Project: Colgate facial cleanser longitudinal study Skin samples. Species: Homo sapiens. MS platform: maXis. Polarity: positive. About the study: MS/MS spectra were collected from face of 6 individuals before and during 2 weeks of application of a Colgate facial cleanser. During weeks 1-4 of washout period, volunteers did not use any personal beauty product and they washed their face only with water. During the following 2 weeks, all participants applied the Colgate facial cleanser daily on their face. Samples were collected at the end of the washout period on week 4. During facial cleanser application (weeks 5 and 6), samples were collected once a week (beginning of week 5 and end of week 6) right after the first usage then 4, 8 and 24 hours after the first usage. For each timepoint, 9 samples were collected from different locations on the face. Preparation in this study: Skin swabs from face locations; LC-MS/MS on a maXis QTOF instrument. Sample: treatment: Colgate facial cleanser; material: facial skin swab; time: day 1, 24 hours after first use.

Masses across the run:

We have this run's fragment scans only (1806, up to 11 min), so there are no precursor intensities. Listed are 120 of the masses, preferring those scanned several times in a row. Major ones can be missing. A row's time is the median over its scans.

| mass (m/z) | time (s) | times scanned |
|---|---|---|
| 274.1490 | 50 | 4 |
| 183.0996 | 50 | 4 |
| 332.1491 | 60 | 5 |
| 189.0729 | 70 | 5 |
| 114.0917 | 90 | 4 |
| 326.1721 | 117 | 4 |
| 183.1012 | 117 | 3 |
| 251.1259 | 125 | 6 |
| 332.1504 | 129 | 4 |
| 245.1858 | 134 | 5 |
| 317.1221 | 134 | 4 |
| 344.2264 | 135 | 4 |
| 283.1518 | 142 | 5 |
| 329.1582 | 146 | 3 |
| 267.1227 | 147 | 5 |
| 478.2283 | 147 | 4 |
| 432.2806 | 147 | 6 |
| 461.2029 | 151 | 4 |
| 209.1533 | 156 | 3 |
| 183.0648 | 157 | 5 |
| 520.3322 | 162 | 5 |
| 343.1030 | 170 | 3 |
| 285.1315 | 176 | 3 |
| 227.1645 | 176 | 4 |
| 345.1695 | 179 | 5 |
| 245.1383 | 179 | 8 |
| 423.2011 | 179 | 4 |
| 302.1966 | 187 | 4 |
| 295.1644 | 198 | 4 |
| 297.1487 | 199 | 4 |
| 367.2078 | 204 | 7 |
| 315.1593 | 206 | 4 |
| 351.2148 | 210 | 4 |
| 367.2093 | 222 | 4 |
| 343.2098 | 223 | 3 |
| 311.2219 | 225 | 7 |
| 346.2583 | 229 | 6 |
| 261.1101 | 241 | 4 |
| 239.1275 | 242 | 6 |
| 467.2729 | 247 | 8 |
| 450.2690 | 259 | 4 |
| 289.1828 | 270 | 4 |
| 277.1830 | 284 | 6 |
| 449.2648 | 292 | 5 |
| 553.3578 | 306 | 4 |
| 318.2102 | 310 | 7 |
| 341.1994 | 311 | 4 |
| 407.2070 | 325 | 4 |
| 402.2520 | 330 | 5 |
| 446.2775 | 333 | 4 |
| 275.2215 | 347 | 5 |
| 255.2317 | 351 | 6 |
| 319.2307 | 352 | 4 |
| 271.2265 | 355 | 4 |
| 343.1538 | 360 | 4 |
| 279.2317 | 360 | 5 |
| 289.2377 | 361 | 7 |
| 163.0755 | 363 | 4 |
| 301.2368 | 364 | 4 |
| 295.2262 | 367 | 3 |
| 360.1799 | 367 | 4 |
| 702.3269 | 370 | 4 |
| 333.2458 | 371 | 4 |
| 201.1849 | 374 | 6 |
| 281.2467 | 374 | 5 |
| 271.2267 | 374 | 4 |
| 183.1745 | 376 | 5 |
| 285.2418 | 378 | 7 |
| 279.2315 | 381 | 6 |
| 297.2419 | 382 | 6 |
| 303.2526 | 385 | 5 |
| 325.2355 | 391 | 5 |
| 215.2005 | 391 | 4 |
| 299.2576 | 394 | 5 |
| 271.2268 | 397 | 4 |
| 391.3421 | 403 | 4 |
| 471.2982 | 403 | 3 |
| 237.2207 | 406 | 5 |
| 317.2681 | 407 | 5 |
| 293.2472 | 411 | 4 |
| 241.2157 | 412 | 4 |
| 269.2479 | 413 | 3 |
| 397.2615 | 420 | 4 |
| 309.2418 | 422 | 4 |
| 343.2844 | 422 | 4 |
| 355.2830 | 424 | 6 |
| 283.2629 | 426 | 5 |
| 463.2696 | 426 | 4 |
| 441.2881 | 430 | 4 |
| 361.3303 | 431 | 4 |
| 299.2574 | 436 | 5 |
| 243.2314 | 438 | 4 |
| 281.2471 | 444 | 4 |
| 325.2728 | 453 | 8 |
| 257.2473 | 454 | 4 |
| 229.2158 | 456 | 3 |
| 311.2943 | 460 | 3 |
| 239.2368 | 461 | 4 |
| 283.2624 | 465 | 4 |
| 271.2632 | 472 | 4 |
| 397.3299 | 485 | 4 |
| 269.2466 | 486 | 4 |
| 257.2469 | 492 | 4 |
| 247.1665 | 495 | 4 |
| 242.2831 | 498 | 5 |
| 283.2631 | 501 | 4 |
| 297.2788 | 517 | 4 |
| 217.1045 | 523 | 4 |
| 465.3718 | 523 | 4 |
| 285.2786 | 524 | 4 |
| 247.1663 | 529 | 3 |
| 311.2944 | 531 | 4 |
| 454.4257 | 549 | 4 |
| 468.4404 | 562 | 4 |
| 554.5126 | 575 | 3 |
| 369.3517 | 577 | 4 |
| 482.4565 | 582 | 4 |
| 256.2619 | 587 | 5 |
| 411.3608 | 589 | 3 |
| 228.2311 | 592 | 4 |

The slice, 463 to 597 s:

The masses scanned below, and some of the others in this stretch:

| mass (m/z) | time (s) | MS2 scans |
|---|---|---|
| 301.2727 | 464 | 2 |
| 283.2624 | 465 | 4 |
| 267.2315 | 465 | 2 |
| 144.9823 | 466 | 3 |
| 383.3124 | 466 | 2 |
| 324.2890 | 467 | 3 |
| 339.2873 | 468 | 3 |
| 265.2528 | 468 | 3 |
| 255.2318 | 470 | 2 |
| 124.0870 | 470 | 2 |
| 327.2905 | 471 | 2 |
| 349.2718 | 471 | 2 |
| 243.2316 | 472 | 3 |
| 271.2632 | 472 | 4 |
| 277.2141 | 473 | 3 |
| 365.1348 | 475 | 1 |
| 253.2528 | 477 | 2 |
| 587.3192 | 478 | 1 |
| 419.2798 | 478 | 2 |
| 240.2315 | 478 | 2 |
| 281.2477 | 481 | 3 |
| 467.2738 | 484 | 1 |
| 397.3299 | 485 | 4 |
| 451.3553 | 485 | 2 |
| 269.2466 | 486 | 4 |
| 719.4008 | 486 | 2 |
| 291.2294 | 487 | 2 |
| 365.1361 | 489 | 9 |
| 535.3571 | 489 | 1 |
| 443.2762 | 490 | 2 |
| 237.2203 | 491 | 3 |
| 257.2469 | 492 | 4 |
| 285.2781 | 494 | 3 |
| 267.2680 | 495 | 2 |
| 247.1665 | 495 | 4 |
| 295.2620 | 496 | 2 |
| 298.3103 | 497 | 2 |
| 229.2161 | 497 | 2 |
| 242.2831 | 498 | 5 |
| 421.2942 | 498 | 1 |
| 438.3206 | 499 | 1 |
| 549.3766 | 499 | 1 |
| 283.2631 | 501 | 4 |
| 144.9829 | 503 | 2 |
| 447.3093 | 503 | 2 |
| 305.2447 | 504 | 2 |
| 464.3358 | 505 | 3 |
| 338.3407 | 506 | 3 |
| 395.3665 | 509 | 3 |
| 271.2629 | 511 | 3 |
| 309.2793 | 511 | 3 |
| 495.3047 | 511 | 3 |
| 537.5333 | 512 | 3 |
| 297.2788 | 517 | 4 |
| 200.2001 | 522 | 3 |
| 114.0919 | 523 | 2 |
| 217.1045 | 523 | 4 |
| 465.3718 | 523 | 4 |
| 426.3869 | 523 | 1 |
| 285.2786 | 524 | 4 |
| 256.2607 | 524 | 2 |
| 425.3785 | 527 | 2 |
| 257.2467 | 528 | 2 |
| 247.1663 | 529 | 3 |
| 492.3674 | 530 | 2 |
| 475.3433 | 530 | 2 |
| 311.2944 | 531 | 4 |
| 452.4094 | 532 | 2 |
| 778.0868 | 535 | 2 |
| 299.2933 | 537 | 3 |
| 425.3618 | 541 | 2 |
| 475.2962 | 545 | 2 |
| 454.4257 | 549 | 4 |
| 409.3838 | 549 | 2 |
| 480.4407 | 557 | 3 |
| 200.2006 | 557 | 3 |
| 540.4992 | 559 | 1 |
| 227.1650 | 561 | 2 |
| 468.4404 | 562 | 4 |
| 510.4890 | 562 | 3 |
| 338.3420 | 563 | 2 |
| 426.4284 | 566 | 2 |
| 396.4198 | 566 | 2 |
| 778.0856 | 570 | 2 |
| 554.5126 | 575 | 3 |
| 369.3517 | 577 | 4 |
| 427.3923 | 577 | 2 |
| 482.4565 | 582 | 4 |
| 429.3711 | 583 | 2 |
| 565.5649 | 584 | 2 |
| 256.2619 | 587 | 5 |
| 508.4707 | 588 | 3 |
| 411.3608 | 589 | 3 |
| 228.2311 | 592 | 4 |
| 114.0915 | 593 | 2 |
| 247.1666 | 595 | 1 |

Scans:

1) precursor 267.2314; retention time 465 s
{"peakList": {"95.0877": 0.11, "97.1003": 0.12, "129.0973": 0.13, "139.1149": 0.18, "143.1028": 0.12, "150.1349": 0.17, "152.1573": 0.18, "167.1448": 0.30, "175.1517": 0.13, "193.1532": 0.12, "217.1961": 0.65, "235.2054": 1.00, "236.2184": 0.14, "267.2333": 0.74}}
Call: Tentatively the lipid FA 16:2 methyl ester (C17H30O2, [M+H]+). Estimated probability 0.63.
Assigned peaks:
m/z 97.1003 C7H13+
m/z 217.1961 C16H25+
m/z 235.2054 C16H27O+ (loss of CH4O)
m/z 267.2333 C17H31O2+ (precursor)

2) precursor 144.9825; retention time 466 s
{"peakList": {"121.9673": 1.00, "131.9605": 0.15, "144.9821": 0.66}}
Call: Ion formula probably C5H2N2NaS+. A better scan would help confirm this. Much of the strong signal is not assigned to this ion.

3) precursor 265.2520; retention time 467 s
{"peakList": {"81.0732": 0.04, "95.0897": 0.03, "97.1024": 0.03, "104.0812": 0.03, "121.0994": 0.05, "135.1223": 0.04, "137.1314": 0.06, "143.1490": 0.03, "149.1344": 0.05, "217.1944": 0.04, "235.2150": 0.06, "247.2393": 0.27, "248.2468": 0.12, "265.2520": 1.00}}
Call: Composition C18H33O+; not identified further.

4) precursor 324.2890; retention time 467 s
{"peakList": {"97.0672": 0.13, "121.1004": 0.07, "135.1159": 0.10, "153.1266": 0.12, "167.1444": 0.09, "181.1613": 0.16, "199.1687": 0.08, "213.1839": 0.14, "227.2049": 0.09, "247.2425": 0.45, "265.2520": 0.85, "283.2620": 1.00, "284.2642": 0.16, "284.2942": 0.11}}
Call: Ion formula probably C20H38NO2+. Estimated probability 0.64.
Assigned peaks:
m/z 121.1004 C9H13+
m/z 135.1159 C10H15+
m/z 153.1266 C10H17O+
m/z 167.1444 C11H19O+
m/z 199.1687 C12H23O2+
m/z 213.1839 C13H25O2+
m/z 247.2425 C18H31+ (loss of C2H7NO2)
m/z 265.2520 C18H33O+ (loss of C2H5NO)
m/z 283.2620 C18H35O2+ (loss of C2H3N)

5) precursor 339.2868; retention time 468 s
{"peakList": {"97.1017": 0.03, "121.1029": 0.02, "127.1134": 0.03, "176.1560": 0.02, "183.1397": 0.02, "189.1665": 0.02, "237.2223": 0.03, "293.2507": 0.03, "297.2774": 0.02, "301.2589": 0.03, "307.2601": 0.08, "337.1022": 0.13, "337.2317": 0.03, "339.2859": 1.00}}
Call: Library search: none. Formula: undetermined. Mass differences fit CH4O to 307.2601, C2H2O to 297.2774. By mass alone: 97.1017 C7H13+.

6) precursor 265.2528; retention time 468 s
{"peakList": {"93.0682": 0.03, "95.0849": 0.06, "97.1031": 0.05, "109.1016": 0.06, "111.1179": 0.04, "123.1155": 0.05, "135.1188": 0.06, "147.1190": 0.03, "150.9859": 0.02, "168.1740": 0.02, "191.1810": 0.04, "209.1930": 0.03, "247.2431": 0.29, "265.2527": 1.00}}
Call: Composition C18H33O+; not identified further. Estimated probability 1.00.
Assigned peaks:
m/z 95.0849 C7H11+
m/z 109.1016 C8H13+
m/z 111.1179 C8H15+
m/z 191.1810 C14H23+ (loss of C4H10O)
m/z 247.2431 C18H31+ (loss of H2O)
m/z 265.2527 C18H33O+ (precursor)

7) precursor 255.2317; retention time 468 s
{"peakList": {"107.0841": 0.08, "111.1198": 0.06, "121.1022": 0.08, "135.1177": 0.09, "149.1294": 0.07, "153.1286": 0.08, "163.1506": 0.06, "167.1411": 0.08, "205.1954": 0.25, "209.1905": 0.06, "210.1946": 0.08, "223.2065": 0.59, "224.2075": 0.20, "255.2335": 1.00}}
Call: Composition C16H31O2+; not identified further. A better scan would help confirm this. Estimated probability 0.96.
Assigned peaks:
m/z 121.1022 C9H13+
m/z 135.1177 C10H15+
m/z 153.1286 C10H17O+
m/z 205.1954 C15H25+
m/z 209.1905 C14H25O+ (loss of C2H6O)
m/z 223.2065 C15H27O+ (loss of CH4O)
m/z 255.2335 C16H31O2+ (precursor)

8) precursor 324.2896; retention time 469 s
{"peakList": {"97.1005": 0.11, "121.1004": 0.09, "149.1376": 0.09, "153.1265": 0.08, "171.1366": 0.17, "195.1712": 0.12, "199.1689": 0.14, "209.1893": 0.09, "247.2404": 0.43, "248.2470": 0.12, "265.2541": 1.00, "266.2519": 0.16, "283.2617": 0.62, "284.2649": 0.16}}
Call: Ion formula probably C20H38NO2+. Estimated probability 0.64.
Assigned peaks:
m/z 97.1005 C7H13+
m/z 121.1004 C9H13+
m/z 153.1265 C10H17O+
m/z 199.1689 C12H23O2+
m/z 209.1893 C14H25O+
m/z 247.2404 C18H31+ (loss of C2H7NO2)
m/z 265.2541 C18H33O+ (loss of C2H5NO)
m/z 283.2617 C18H35O2+ (loss of C2H3N)

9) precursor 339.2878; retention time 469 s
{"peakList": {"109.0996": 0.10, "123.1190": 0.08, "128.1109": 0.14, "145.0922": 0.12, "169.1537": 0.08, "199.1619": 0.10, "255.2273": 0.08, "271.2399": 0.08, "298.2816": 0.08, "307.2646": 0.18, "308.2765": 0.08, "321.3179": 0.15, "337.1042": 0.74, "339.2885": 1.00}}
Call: Ion formula probably C21H39O3+. A better scan would help confirm this.

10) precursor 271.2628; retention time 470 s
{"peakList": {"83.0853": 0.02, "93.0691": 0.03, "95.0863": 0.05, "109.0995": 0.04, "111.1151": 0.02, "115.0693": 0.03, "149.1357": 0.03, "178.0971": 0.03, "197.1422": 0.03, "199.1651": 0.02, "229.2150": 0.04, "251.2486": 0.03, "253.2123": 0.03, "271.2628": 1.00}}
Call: Likely formula C17H34O2 ([M+H]+, ion C17H35O2+).

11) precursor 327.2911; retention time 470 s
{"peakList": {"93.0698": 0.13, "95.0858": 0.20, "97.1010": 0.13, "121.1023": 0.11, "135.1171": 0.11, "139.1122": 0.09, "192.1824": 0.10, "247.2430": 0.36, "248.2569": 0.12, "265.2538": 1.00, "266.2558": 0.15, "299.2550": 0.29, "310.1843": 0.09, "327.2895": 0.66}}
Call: Ion formula probably C20H39O3+. Estimated probability 0.58.
Assigned peaks:
m/z 93.0698 C7H9+
m/z 95.0858 C7H11+
m/z 97.1010 C7H13+
m/z 121.1023 C9H13+
m/z 135.1171 C10H15+
m/z 139.1122 C9H15O+
m/z 247.2430 C18H31+
m/z 265.2538 C18H33O+ (loss of C2H6O2)
m/z 327.2895 C20H39O3+ (precursor)

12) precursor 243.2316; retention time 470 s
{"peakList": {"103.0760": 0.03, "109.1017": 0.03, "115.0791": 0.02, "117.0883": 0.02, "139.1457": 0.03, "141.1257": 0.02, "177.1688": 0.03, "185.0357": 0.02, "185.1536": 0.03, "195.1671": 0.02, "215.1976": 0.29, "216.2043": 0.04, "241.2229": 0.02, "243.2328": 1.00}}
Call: Likely formula C15H30O2 ([M+H]+, ion C15H31O2+).

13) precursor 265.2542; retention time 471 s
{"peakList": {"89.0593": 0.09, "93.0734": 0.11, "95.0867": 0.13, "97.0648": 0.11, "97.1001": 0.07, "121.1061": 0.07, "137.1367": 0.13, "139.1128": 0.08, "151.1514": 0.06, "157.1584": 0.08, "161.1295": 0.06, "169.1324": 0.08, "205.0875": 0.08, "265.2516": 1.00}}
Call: Ion formula probably C18H33O+. A better scan would help confirm this.

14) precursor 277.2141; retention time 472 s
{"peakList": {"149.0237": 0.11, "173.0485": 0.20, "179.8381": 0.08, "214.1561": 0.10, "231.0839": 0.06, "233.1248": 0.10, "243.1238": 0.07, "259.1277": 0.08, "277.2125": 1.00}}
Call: Composition C16H30NaO2+; not identified further. This ion alone may not settle the call.

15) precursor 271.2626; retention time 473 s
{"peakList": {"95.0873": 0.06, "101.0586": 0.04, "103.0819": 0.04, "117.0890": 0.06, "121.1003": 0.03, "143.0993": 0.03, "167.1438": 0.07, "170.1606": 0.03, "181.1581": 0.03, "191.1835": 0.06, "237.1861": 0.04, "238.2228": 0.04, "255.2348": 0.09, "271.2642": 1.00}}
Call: Ion formula probably C17H35O2+.

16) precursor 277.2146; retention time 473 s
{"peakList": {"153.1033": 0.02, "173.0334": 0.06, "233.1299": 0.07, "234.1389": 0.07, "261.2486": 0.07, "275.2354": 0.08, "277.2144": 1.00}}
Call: Composition C16H30NaO2+; not identified further. This ion alone may not settle the call.

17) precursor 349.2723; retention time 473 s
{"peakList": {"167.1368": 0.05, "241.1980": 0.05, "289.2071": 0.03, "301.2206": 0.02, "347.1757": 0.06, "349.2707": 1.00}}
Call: Ion formula probably C20H38NaO3+. This ion alone may not settle the call.

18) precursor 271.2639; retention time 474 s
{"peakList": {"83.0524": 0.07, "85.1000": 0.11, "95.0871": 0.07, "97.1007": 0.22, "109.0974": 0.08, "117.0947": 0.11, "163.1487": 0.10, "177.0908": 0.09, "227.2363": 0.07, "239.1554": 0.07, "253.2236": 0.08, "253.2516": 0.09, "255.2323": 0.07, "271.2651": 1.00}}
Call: Tentatively the lipid FA 17:0 (C17H34O2, [M+H]+).

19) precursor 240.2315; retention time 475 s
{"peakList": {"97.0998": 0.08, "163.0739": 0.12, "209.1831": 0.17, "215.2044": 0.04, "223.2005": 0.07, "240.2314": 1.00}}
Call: Ion formula probably C15H30NO+.

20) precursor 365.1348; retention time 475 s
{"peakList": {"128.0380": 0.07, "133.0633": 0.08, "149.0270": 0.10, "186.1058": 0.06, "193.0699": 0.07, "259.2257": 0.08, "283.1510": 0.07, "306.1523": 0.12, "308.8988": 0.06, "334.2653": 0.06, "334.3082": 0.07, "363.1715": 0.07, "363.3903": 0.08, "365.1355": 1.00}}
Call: Ion formula probably C20H22NaO5+. A better scan would help confirm this.

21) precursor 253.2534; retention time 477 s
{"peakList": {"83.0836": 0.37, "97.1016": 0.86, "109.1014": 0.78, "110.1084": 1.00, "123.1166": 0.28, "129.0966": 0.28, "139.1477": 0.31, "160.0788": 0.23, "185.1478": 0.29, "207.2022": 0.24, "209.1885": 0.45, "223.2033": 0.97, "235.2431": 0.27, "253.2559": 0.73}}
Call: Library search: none. Formula: undetermined. Mass differences fit H2O to 235.2431. By mass alone: 139.1477 C10H19+, 109.1014 C8H13+, 97.1016 C7H13+.

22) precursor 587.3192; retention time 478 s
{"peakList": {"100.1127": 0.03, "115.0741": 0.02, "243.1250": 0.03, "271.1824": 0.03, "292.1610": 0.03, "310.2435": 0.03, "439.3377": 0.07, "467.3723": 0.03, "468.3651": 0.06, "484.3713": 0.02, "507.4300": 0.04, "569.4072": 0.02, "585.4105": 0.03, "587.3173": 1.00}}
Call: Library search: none. Formula: undetermined. By mass alone: 100.1127 C6H14N+.

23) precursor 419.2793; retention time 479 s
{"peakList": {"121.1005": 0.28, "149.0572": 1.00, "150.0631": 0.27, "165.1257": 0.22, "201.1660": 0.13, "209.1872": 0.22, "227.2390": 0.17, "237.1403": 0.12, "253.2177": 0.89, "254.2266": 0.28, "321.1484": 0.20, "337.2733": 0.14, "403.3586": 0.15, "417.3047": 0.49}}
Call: Ion formula probably C25H39O5+. A better scan would help confirm this. Much of the strong signal is not assigned to this ion.

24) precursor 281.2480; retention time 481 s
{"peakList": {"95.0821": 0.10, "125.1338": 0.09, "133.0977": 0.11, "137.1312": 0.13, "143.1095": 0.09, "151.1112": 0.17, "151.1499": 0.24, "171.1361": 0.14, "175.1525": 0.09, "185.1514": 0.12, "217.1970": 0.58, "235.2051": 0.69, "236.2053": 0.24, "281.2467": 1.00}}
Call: Tentatively the lipid FA 16:2 ethyl ester (C18H32O2, [M+H]+).

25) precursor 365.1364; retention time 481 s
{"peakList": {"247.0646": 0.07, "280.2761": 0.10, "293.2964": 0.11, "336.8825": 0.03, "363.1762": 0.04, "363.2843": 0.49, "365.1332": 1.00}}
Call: Ion formula probably C20H22NaO5+. A better scan would help confirm this.

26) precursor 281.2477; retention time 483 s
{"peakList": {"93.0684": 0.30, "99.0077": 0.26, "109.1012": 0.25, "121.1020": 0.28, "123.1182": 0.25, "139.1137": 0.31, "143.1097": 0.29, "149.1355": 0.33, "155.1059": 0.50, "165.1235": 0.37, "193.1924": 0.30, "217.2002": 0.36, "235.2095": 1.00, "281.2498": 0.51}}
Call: Ion formula probably C18H33O2+. Much of the strong signal is not assigned to this ion.

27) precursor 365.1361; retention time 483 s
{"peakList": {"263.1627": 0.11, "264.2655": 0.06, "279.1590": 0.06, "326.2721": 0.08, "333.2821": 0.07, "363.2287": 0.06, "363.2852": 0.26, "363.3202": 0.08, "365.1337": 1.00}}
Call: Ion formula probably C20H22NaO5+. A better scan would help confirm this.

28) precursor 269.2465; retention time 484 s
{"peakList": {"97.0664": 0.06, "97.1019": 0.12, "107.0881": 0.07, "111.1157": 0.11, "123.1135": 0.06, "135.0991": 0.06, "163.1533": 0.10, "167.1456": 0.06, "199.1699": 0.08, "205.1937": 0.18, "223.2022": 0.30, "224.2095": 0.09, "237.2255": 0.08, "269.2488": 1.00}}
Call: Composition C17H33O2+; not identified further.

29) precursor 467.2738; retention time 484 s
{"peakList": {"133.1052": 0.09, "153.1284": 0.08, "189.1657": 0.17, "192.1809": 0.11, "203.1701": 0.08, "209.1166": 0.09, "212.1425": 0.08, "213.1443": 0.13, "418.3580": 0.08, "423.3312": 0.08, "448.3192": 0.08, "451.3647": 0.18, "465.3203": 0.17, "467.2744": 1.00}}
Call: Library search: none. Formula: undetermined. By mass alone: 153.1284 C10H17O+.

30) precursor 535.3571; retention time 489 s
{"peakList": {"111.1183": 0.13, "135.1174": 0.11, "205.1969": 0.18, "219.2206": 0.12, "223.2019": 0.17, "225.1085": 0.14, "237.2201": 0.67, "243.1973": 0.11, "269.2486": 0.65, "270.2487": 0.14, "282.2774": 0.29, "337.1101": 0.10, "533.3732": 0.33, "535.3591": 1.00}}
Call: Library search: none. Formula: undetermined. By mass alone: 135.1174 C10H15+, 111.1183 C8H15+.

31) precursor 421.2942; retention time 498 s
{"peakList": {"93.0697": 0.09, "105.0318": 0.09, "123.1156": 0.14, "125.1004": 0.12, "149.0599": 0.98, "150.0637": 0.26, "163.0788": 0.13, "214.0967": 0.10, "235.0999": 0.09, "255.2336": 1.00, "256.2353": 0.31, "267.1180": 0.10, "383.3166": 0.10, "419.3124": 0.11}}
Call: Ion formula probably C25H41O5+. Estimated probability 0.60.
Assigned peaks:
m/z 93.0697 C7H9+
m/z 149.0599 C9H9O2+
m/z 255.2336 C16H31O2+

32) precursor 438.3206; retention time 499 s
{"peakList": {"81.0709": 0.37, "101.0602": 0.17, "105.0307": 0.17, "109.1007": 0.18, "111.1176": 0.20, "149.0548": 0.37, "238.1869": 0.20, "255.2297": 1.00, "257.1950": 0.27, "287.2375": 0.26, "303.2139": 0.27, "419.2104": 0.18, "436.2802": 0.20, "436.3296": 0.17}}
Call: Ion formula probably C25H44NO5+.

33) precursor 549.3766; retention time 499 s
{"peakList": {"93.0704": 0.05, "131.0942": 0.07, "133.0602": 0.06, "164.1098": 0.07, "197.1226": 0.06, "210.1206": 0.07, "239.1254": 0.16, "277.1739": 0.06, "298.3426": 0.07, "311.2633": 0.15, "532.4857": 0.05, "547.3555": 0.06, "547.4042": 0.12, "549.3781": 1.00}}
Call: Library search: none. Formula: undetermined. By mass alone: 93.0704 C7H9+.

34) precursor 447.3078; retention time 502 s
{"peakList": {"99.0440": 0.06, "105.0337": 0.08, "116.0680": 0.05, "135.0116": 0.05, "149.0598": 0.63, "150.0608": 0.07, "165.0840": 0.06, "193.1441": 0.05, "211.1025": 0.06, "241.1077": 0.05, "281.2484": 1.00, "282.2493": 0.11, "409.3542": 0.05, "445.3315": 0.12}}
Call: Likely formula C27H42O5 ([M+H]+, ion C27H43O5+). Estimated probability 0.91.
Ranked candidates for C27H42O5 [M+H]+:
CCCCCCC=CCCCCCCCC(=O)OCCOCCOC(=O)c1ccccc1 (in silico): 21%
something else: 79%
Assigned peaks:
m/z 99.0440 C5H7O2+
m/z 105.0337 C7H5O+
m/z 149.0598 C9H9O2+
m/z 193.1441 C9H21O4+
m/z 241.1077 C12H17O5+
m/z 281.2484 C18H33O2+

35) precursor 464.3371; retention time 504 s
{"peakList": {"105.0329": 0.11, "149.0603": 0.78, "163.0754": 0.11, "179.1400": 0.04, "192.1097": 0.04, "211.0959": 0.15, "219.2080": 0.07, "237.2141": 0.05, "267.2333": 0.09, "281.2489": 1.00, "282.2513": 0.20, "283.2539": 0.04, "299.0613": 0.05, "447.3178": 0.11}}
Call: Elutes with scan 34, and together they fit one molecule, C27H42O5, as [M+H]+ there and [M+NH4]+ here. That would make the ion C27H46NO5+.
Ranked candidates for C27H42O5 [M+NH4]+:
CCCCCCC=CCCCCCCCC(=O)OCCOCCOC(=O)c1ccccc1 (in silico): 22%
something else: 78%
Assigned peaks:
m/z 105.0329 C7H5O+
m/z 149.0603 C9H9O2+
m/z 163.0754 C10H11O2+
m/z 211.0959 C11H15O4+
m/z 267.2333 C17H31O2+
m/z 281.2489 C18H33O2+

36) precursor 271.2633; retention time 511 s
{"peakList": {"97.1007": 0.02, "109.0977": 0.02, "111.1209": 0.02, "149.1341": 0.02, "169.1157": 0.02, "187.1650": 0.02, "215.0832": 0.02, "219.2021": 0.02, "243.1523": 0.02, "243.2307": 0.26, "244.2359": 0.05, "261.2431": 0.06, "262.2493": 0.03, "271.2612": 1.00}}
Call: Likely formula C17H34O2 ([M+H]+, ion C17H35O2+). Estimated probability 0.95. Class: Fatty Acyls.
Ranked candidates for C17H34O2 [M+H]+:
Ethyl pentadecanoate, CCCCCCCCCCCCCCC(=O)OCC: 44%
something else: 56%
Assigned peaks:
m/z 97.1007 C7H13+
m/z 149.1341 C11H17+
m/z 243.2307 C15H31O2+ (loss of C2H4)
m/z 271.2612 C17H35O2+ (precursor)

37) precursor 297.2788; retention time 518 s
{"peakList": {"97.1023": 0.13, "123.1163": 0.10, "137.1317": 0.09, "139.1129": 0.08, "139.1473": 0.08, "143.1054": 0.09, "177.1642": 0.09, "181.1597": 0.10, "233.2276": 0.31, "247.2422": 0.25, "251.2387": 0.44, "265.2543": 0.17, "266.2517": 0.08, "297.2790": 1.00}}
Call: Composition C19H37O2+; not identified further. Estimated probability 0.97.
Assigned peaks:
m/z 97.1023 C7H13+
m/z 123.1163 C9H15+
m/z 137.1317 C10H17+
m/z 139.1129 C9H15O+
m/z 139.1473 C10H19+
m/z 181.1597 C12H21O+
m/z 233.2276 C17H29+
m/z 247.2422 C18H31+
m/z 251.2387 C17H31O+ (loss of C2H6O)
m/z 265.2543 C18H33O+ (loss of CH4O)
m/z 297.2790 C19H37O2+ (precursor)

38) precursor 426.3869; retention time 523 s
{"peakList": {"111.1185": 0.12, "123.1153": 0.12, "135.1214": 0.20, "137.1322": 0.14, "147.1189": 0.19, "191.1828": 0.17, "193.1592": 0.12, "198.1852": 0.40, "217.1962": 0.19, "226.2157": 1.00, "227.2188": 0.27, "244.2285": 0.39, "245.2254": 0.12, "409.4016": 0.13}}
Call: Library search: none. Formula: undetermined.

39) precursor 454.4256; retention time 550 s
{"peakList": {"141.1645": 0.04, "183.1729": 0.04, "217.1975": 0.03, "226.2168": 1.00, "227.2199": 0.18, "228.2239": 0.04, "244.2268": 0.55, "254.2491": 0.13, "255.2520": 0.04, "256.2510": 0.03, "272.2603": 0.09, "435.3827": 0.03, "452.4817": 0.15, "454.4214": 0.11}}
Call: Likely formula C28H55NO3 ([M+H]+, ion C28H56NO3+). Estimated probability 0.98.
Ranked candidates for C28H55NO3 [M+H]+:
CCCCCCCCCCCCCC(=O)OCCNC(=O)CCCCCCCCCCC (in silico): 16%
N-dodecanoyl-N-(2-hydroxyethyl)tetradecanamide, CCCCCCCCCCCCCC(=O)N(CCO)C(=O)CCCCCCCCCCC: 4%
something else: 80%
Assigned peaks:
m/z 226.2168 C14H28NO+
m/z 244.2268 C14H30NO2+
m/z 254.2491 C16H32NO+
m/z 272.2603 C16H34NO2+
m/z 454.4214 C28H56NO3+ (precursor)

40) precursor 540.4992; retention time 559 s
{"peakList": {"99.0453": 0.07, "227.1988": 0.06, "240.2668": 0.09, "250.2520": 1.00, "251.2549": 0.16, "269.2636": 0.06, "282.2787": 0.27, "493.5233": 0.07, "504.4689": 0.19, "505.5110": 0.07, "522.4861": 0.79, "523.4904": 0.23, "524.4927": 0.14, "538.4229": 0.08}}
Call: Composition C33H66NO4+; not identified further. Estimated probability 0.99.
Assigned peaks:
m/z 99.0453 C5H7O2+
m/z 250.2520 C17H32N+
m/z 282.2787 C18H36NO+
m/z 522.4861 C33H64NO3+ (loss of H2O)

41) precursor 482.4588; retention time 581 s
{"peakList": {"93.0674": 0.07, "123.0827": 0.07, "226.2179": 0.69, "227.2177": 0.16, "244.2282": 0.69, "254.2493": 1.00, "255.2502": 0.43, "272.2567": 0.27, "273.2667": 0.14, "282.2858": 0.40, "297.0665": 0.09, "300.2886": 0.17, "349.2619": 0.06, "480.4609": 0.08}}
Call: Likely formula C30H59NO3 ([M+H]+, ion C30H60NO3+). Estimated probability 0.94.
Ranked candidates for C30H59NO3 [M+H]+:
CCCCCCCCCCCCCCCC(=O)OCCNC(=O)CCCCCCCCCCC (in silico): 16%
something else: 84%
Assigned peaks:
m/z 226.2179 C14H28NO+
m/z 244.2282 C14H30NO2+
m/z 254.2493 C16H32NO+
m/z 272.2567 C16H34NO2+
m/z 300.2886 C18H38NO2+

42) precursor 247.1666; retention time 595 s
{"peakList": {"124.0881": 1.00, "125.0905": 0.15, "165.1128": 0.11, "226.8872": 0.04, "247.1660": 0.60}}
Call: Composition C12H19N6+; not identified further. Estimated probability 0.92.
Assigned peaks:
m/z 124.0881 C6H10N3+
m/z 165.1128 C8H13N4+ (loss of C4H6N2)
m/z 247.1660 C12H19N6+ (precursor)

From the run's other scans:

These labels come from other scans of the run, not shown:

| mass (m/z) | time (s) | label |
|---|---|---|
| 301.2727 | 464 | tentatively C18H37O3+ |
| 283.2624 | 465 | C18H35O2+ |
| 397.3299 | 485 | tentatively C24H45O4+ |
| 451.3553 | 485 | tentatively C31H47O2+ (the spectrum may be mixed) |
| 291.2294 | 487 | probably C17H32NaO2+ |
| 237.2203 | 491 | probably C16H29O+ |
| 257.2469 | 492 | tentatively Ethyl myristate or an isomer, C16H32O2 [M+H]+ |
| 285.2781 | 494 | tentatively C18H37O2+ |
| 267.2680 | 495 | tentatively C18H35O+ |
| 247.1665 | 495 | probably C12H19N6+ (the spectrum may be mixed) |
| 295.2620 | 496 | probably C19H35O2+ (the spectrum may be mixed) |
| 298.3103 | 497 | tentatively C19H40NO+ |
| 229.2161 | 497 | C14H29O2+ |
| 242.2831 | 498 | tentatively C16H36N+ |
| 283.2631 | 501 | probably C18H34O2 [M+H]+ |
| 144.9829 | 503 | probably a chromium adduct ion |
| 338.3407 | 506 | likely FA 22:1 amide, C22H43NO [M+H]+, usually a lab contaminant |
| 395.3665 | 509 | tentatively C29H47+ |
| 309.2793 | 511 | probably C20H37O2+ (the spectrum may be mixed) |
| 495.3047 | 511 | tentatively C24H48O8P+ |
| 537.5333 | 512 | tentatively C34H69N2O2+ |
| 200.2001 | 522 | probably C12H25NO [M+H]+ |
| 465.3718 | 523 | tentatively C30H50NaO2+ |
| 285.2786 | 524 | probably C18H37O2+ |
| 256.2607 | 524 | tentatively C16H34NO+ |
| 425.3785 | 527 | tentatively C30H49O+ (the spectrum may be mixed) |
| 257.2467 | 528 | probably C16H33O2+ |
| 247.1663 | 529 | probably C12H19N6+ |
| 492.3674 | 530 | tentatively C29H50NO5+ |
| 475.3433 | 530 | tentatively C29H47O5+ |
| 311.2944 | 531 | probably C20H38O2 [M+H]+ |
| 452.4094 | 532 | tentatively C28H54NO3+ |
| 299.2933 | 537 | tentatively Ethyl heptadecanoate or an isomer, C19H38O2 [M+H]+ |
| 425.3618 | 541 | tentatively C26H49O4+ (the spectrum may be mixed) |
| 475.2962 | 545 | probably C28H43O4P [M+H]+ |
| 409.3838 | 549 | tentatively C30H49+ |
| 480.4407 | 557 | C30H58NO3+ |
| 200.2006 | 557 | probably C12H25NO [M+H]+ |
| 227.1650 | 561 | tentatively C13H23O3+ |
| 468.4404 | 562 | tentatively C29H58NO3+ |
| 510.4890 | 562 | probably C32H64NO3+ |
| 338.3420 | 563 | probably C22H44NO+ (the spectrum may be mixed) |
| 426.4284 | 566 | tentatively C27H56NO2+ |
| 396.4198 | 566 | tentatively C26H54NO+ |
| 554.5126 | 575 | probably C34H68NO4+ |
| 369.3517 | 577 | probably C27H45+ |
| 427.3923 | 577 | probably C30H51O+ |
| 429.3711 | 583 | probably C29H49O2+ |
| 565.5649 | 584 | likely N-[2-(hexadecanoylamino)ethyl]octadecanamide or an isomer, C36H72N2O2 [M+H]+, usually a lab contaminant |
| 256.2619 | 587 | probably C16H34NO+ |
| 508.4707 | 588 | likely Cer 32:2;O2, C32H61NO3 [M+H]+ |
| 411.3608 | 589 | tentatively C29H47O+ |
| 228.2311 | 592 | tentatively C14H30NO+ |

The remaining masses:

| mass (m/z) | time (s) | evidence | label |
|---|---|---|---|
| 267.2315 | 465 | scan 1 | tentatively FA 16:2 methyl ester, C17H30O2 [M+H]+ |
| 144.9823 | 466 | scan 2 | tentatively C5H2N2NaS+ (the spectrum may be mixed) |
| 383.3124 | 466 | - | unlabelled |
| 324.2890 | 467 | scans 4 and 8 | tentatively C20H38NO2+ |
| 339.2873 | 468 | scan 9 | tentatively C21H39O3+ |
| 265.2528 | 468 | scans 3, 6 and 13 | probably C18H33O+ |
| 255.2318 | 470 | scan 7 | probably C16H31O2+ |
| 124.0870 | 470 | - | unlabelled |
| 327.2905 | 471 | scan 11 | tentatively C20H39O3+ |
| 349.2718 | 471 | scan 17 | tentatively C20H38NaO3+ |
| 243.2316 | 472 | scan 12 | probably C15H30O2 [M+H]+ |
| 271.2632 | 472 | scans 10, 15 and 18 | tentatively FA 17:0, C17H34O2 [M+H]+ |
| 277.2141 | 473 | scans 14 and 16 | probably C16H30NaO2+ |
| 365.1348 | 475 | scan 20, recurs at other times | tentatively C20H22NaO5+ (perhaps background, or a peak's tail) |
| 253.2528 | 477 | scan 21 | unlabelled |
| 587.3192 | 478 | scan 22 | unlabelled |
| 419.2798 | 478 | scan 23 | tentatively C25H39O5+ (the spectrum may be mixed) |
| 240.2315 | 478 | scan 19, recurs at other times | tentatively C15H30NO+ (perhaps background, or a peak's tail) |
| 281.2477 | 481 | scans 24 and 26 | tentatively FA 16:2 ethyl ester, C18H32O2 [M+H]+ |
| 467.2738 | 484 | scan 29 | unlabelled |
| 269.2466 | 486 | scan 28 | probably C17H33O2+ |
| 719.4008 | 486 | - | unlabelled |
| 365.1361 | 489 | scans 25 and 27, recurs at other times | tentatively C20H22NaO5+ (perhaps background, or a peak's tail) |
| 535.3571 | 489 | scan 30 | unlabelled |
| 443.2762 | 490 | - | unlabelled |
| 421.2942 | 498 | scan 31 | tentatively C25H41O5+ |
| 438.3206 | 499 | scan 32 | tentatively C25H44NO5+ |
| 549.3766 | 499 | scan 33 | unlabelled |
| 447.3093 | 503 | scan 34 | probably C27H42O5 [M+H]+ |
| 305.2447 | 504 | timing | probably [M+Na]+ of the molecule that gives 283.2631 (C18H34O2) |
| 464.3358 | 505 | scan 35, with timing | probably [M+NH4]+ of the molecule that gives 447.3093 (C27H42O5) |
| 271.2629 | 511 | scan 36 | probably C17H34O2 [M+H]+ |
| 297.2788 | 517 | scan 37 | C19H37O2+ |
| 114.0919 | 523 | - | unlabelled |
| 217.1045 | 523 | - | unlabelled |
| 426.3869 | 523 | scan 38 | unlabelled |
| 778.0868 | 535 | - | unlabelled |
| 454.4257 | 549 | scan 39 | probably C28H55NO3 [M+H]+ |
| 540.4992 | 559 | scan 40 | C33H66NO4+ |
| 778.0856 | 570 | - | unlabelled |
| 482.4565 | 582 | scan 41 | probably C30H59NO3 [M+H]+ |
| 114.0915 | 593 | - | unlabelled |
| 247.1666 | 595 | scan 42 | C12H19N6+ |

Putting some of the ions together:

- At 501 s, 2 masses probably come from one molecule, C18H34O2: 283.2631 [M+H]+ and 305.2447 [M+Na]+.
- At 503 s, 2 masses probably come from one molecule, C27H42O5: 447.3093 [M+H]+ and 464.3358 [M+NH4]+.